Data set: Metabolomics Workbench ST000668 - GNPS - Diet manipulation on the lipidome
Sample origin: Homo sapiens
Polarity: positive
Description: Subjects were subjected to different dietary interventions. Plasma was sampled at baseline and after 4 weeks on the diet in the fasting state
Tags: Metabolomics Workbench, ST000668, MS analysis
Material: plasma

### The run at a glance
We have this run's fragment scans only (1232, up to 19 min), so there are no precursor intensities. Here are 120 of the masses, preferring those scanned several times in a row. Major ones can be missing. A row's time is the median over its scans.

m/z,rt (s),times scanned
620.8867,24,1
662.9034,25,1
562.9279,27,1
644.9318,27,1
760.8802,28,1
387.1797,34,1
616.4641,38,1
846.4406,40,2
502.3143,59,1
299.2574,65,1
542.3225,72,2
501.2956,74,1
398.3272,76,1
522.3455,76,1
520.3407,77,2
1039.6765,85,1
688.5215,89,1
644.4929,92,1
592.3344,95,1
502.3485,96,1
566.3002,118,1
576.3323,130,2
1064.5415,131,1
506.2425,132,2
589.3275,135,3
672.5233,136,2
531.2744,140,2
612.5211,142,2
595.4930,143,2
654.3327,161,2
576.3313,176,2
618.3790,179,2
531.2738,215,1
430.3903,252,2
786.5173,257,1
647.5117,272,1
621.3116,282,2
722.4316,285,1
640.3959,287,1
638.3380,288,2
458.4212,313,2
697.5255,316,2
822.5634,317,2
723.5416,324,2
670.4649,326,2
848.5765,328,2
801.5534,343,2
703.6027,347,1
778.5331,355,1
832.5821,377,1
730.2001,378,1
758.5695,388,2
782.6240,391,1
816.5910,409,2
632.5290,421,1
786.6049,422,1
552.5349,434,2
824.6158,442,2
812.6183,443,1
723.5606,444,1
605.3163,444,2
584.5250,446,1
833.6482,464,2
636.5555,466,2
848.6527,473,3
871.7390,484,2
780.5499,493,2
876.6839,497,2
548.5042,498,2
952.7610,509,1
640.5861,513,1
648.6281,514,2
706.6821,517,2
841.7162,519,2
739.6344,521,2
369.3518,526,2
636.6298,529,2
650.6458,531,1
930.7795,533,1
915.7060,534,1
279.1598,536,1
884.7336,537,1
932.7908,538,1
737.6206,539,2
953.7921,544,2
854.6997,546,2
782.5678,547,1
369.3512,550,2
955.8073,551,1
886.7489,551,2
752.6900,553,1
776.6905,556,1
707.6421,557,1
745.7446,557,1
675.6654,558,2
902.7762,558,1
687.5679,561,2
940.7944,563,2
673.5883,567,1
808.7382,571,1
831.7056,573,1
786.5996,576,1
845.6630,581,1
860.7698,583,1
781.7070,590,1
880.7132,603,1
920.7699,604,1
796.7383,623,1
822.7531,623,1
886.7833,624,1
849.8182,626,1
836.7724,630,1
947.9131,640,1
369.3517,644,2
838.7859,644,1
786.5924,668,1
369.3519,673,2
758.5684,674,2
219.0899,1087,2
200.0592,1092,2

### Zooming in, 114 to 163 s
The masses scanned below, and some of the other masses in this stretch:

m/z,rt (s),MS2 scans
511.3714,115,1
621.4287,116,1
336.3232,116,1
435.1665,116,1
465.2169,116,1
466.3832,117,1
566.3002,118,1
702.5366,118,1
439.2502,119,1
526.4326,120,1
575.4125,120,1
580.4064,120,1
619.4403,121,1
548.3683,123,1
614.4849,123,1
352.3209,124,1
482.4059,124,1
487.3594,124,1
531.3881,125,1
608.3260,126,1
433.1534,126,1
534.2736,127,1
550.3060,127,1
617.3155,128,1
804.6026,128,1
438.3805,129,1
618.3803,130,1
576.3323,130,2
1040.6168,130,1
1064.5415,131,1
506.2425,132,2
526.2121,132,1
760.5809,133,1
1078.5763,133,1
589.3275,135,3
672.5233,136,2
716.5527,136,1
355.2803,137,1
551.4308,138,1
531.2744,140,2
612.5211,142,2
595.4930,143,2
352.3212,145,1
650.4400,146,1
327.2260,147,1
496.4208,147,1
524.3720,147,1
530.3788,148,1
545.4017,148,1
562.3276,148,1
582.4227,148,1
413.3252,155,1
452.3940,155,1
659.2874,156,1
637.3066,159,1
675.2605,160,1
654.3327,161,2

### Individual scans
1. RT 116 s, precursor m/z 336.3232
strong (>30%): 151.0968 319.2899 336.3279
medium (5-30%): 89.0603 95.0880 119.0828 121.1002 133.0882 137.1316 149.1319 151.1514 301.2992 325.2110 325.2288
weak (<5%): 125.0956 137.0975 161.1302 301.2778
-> By mass alone: 149.1319 C11H17+, 89.0603 C4H9O2+. No formula scored well. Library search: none.

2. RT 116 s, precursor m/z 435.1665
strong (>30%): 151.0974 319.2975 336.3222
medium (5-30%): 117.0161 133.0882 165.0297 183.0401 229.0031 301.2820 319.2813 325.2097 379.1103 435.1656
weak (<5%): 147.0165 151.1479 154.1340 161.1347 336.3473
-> Ion formula probably C19H33O7P2+. A better scan would help confirm this.

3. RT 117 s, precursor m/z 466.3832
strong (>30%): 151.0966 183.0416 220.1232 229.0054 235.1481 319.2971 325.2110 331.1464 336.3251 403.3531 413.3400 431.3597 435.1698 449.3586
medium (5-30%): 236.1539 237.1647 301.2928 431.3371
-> Mass differences fit NH3 to 449.3586. No formula scored well. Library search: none.

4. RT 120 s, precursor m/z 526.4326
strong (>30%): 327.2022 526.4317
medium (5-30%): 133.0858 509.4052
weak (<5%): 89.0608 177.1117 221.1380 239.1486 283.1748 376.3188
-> C27H60NO8+; most likely C27H56O8 as [M+NH4]+. No structure assigned. Confidence 0.92. Likely class: Organooxygen compounds.
Peak assignments:
327.2022 C14H31O8+
509.4052 C27H57O8+ (loss of NH3)
526.4317 C27H60NO8+ precursor

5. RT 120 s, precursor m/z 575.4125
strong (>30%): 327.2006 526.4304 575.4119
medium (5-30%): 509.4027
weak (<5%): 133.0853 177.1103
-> Ion formula probably C29H60NaO9+. This ion alone may not settle the call. Much of the strong signal is not assigned to this ion.

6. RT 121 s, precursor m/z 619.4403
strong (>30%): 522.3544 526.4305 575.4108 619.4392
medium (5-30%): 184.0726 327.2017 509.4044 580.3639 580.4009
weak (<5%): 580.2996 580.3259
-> C31H64NaO10+; most likely C31H64O10 as [M+Na]+. No structure assigned. This ion alone may not settle the call. Confidence 0.73.
Peak assignments:
327.2017 C14H31O8+
509.4044 C27H57O8+
619.4392 C31H64NaO10+ precursor

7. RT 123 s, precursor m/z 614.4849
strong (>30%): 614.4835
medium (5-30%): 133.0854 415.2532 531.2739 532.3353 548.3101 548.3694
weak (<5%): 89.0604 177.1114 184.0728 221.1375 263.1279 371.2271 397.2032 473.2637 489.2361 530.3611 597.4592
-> Appears at about the same time as scan 6, and the two masses fit one molecule, C31H64O10, as [M+Na]+ there and [M+NH4]+ here. That would make the ion C31H68NO10+.

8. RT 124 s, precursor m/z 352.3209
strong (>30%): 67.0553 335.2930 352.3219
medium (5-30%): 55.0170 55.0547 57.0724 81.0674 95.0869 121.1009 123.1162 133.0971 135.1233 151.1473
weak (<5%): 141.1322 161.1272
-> The ion is C22H42NO2+. Confidence 1.00.
Peak assignments:
55.0170 C3H3O+
55.0547 C4H7+
67.0553 C5H7+
121.1009 C9H13+
123.1162 C9H15+
151.1473 C11H19+
335.2930 C22H39O2+ (loss of NH3)
352.3219 C22H42NO2+ precursor

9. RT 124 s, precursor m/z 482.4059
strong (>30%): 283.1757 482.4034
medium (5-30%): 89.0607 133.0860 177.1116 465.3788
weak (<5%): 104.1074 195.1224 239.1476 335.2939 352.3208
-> C25H56NO7+; most likely C25H52O7 as [M+NH4]+. No structure assigned. Confidence 0.94. Likely class: Organooxygen compounds.
Peak assignments:
283.1757 C12H27O7+
465.3788 C25H53O7+ (loss of NH3)
482.4034 C25H56NO7+ precursor
Chance of each structure for C25H52O7 [M+NH4]+:
CCCCCCCCCCCCCOCCOCCOCCOCCOCCOCCO (0.22)
CCCCCCCCCCCC(C)OCCOCCOCCOCCOCCOCCO (in silico) (0.10)
something else (0.68)

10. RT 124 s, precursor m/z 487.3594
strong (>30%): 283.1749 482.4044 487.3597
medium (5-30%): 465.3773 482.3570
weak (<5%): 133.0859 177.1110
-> Elutes with scan 9, and together they fit one molecule, C25H52O7, as [M+NH4]+ there and [M+Na]+ here. So this ion is probably C25H52NaO7+.

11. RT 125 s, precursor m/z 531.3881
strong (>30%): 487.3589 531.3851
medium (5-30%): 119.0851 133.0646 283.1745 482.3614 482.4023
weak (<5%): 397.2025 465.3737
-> Appears at about the same time as scan 4, and together they fit one molecule, C27H56O8, as [M+NH4]+ there and [M+Na]+ here. The ion is then C27H56NaO8+.
Peak assignments:
119.0851 C9H11+
133.0646 C9H9O+
283.1745 C12H27O7+
531.3851 C27H56NaO8+ precursor

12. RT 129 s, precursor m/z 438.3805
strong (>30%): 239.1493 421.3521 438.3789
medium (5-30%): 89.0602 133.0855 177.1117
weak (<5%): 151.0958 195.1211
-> C23H52NO6+; most likely C23H48O6 as [M+NH4]+. No structure assigned. Confidence 0.98. Likely class: Organooxygen compounds.
Peak assignments:
239.1493 C10H23O6+
421.3521 C23H49O6+ (loss of NH3)
438.3789 C23H52NO6+ precursor
Chance of each structure for C23H48O6 [M+NH4]+:
2-[2-[2-[2-(2-tridecoxyethoxy)ethoxy]ethoxy]ethoxy]ethanol, CCCCCCCCCCCCCOCCOCCOCCOCCOCCO (0.20)
CCCCCCCCCCCC(C)OCCOCCOCCOCCOCCO (in silico) (0.08)
CC(C)CC(C)CCCC(C)CCOCCOCCOCCOCCOCCO (0.03)
something else (0.69)

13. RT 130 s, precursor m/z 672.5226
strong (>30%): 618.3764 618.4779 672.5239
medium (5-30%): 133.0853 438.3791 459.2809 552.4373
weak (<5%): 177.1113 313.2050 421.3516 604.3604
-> C34H74NO11+; most likely C34H70O11 as [M+NH4]+. No structure assigned.

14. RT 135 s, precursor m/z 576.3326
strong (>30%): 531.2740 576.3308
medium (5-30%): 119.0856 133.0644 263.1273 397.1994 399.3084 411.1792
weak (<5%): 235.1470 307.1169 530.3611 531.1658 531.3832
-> Mass differences fit C2H7N to 531.2740. By mass alone: 119.0856 C9H11+. Ranked ion formulas (unconfirmed): C35H46NO6+ 0.25; C28H51NO9P+ 0.13. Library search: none.

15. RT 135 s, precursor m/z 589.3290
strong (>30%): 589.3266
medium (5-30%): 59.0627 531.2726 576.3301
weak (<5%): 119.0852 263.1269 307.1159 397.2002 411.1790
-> Ion formula probably C35H45N2O6+. This ion alone may not settle the call.

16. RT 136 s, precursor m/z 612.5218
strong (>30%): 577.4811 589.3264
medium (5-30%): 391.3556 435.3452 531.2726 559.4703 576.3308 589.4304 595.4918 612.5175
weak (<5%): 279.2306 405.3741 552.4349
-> C36H70NO6+; most likely C36H66O6 as [M+NH4]+. No structure assigned. Much of the strong signal is not assigned to this ion.

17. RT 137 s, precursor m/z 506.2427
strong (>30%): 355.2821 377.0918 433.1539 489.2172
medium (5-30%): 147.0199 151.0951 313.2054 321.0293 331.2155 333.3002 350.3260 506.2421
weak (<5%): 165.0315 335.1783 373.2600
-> C23H42NO7P2+; most likely C23H38O7P2 as [M+NH4]+. No structure assigned. Confidence 0.79.
Peak assignments:
147.0199 C5H8O3P+
151.0951 C6H15O4+
165.0315 C5H10O4P+
321.0293 C11H15O7P2+
355.2821 C21H39O4+
377.0918 C15H23O7P2+
433.1539 C19H31O7P2+ (loss of C4H11N)
489.2172 C23H39O7P2+ (loss of NH3)
506.2421 C23H42NO7P2+ precursor
Chance of each structure for C23H38O7P2 [M+NH4]+:
CC(C)(C)c1cc(C(C)(C)C)c(OP2OCC3(CO2)COP(=O)(O)OC3)c(C(C)(C)C)c1 (in silico) (0.18)
something else (0.82)

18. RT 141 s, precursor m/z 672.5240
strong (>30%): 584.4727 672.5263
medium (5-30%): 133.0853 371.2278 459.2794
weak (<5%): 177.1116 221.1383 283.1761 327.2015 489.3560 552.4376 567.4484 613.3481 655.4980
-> Ion formula probably C34H74NO11+. A better scan would help confirm this.

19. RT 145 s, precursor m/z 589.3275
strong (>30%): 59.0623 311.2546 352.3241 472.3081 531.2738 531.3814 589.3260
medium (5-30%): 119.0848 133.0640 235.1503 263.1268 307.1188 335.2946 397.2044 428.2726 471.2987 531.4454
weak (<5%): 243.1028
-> Ion formula probably C35H45N2O6+. This ion alone may not settle the call.

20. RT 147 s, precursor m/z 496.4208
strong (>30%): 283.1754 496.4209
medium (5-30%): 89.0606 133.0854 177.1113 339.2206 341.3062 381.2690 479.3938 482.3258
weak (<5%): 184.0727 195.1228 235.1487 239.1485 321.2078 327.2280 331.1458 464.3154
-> C26H58NO7+; most likely C26H54O7 as [M+NH4]+. No structure assigned. Confidence 0.95. Likely class: Organooxygen compounds.
Peak assignments:
283.1754 C12H27O7+
479.3938 C26H55O7+ (loss of NH3)
496.4209 C26H58NO7+ precursor

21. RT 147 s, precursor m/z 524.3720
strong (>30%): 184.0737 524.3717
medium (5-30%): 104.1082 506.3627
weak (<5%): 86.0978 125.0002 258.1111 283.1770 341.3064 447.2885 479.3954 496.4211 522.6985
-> LPC 18:0, C26H54NO7P, [M+H]+; lysophosphatidylcholine by its class-specific fragments.
Peak assignments:
104.1082 C5H14NO+
125.0002 C2H6O4P+
184.0737 C5H15NO4P+
341.3064 C21H41O3+
506.3627 C26H53NO6P+ (loss of H2O)
524.3717 C26H55NO7P+ precursor

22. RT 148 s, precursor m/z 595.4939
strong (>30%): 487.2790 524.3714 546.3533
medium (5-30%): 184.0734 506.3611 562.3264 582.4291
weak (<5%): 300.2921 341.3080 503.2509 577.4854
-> This mass peaks at the same time as that of scan 16, and together they fit one molecule, C36H66O6, as [M+NH4]+ there and [M+H]+ here. So this ion is probably C36H67O6+.

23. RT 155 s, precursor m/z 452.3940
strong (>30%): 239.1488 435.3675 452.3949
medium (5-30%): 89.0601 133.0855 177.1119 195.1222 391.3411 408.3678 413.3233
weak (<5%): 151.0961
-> C24H54NO6+; most likely C24H50O6 as [M+NH4]+. No structure assigned. Confidence 0.96. Likely class: Organooxygen compounds.
Peak assignments:
195.1222 C8H19O5+
239.1488 C10H23O6+
391.3411 C22H47O5+ (loss of C2H7NO)
435.3675 C24H51O6+ (loss of NH3)
452.3949 C24H54NO6+ precursor
Chance of each structure for C24H50O6 [M+NH4]+:
CCCCCCCCCCCCCCOCCOCCOCCOCCOCCO (0.43)
CCCCCCCCCCCCC(C)OCCOCCOCCOCCOCCO (in silico) (0.05)
something else (0.52)

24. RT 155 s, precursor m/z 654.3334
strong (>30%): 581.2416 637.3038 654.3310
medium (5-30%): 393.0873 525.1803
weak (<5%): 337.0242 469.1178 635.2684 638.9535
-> [M+NH4]+ of C33H50O8P2; best candidate, uncertain: CC(C)(C)c1ccc(OP2(=O)OCC3(CO2)COP(=O)(Oc2ccc(C(C)(C)C)cc2C(C)(C)C)OC3)c(C(C)(C)C)c1. Confidence 0.63.
Peak assignments:
393.0873 C15H23O8P2+
525.1803 C25H35O8P2+
581.2416 C29H43O8P2+ (loss of C4H11N)
637.3038 C33H51O8P2+ (loss of NH3)
654.3310 C33H54NO8P2+ precursor
Chance of each structure for C33H50O8P2 [M+NH4]+:
CC(C)(C)c1ccc(OP2(=O)OCC3(CO2)COP(=O)(Oc2ccc(C(C)(C)C)cc2C(C)(C)C)OC3)c(C(C)(C)C)c1 (0.63)
something else (0.37)

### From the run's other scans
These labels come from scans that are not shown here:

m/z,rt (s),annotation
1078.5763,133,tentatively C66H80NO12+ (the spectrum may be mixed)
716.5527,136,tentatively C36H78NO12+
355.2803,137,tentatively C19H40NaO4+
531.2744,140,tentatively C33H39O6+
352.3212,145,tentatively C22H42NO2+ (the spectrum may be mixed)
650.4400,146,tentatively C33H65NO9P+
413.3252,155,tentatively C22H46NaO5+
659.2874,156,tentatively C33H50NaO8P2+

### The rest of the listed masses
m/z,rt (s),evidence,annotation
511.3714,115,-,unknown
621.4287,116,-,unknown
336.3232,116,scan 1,unknown
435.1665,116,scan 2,tentatively C19H33O7P2+
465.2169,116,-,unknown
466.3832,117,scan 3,unknown
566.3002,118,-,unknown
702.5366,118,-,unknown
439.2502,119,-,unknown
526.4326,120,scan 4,probably C27H56O8 [M+NH4]+
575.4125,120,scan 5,tentatively C29H60NaO9+ (the spectrum may be mixed)
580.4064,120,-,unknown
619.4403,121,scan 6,probably C31H64O10 [M+Na]+
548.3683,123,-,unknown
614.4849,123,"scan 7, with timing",probably [M+NH4]+ of the molecule that gives 619.4403 (C31H64O10)
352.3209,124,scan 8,C22H42NO2+
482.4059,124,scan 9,probably C25H52O7 [M+NH4]+
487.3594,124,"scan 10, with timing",probably [M+Na]+ of the molecule that gives 482.4059 (C25H52O7)
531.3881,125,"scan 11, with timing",probably [M+Na]+ of the molecule that gives 526.4326 (C27H56O8)
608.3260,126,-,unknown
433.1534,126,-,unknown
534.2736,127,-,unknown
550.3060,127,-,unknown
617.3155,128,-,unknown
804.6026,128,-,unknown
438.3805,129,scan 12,probably C23H48O6 [M+NH4]+
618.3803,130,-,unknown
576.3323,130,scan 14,unknown
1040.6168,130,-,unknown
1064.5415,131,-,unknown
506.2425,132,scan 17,probably C23H38O7P2 [M+NH4]+
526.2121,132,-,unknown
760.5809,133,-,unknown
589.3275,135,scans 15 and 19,tentatively C35H45N2O6+
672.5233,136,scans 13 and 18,probably C34H70O11 [M+NH4]+
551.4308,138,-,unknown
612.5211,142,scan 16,probably C36H66O6 [M+NH4]+ (the spectrum may be mixed)
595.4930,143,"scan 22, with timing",probably [M+H]+ of the molecule that gives 612.5211 (C36H66O6)
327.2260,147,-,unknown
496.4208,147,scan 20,"probably C26H54O7 [M+NH4]+, in a PEG-type series, so probably a contaminant"
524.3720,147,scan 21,"LPC 18:0, C26H54NO7P [M+H]+"
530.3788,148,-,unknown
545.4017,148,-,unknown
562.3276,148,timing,probably [M+K]+ of the molecule that gives 524.3720 (LPC 18:0)
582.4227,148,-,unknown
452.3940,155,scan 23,"probably C24H50O6 [M+NH4]+, in a PEG-type series, so probably a contaminant"
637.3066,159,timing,"probably [M+H]+ of the molecule that gives 654.3327 (C33H50O8P2), usually a lab contaminant"
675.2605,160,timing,"probably [M+K]+ of the molecule that gives 654.3327 (C33H50O8P2), usually a lab contaminant"
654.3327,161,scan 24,"tentatively CC(C)(C)c1ccc(OP2(=O)OCC3(CO2)COP(=O)(Oc2ccc(C(C)(C)C)cc2C(C)(C)C)OC3)c(C(C)(C)C)c1, C33H50O8P2 [M+NH4]+, usually a lab contaminant"

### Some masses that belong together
- At 120 s, 2 masses probably come from one molecule, C27H56O8: 526.4326 [M+NH4]+ and 531.3881 [M+Na]+.
- At 121 s, 2 masses probably come from one molecule, C31H64O10: 619.4403 [M+Na]+ and 614.4849 [M+NH4]+.
- At 124 s, 2 masses probably come from one molecule, C25H52O7: 482.4059 [M+NH4]+ and 487.3594 [M+Na]+.
- At 142 s, 2 masses probably come from one molecule, C36H66O6: 612.5211 [M+NH4]+ and 595.4930 [M+H]+.
- At 147 s, 2 masses probably come from one molecule, LPC 18:0 (C26H54NO7P): 524.3720 [M+H]+ and 562.3276 [M+K]+.
- At 161 s, 3 masses probably come from one molecule, tentatively CC(C)(C)c1ccc(OP2(=O)OCC3(CO2)COP(=O)(Oc2ccc(C(C)(C)C)cc2C(C)(C)C)OC3)c(C(C)(C)C)c1 (C33H50O8P2), usually a lab contaminant: 654.3327 [M+NH4]+, 637.3066 [M+H]+ and 675.2605 [M+K]+.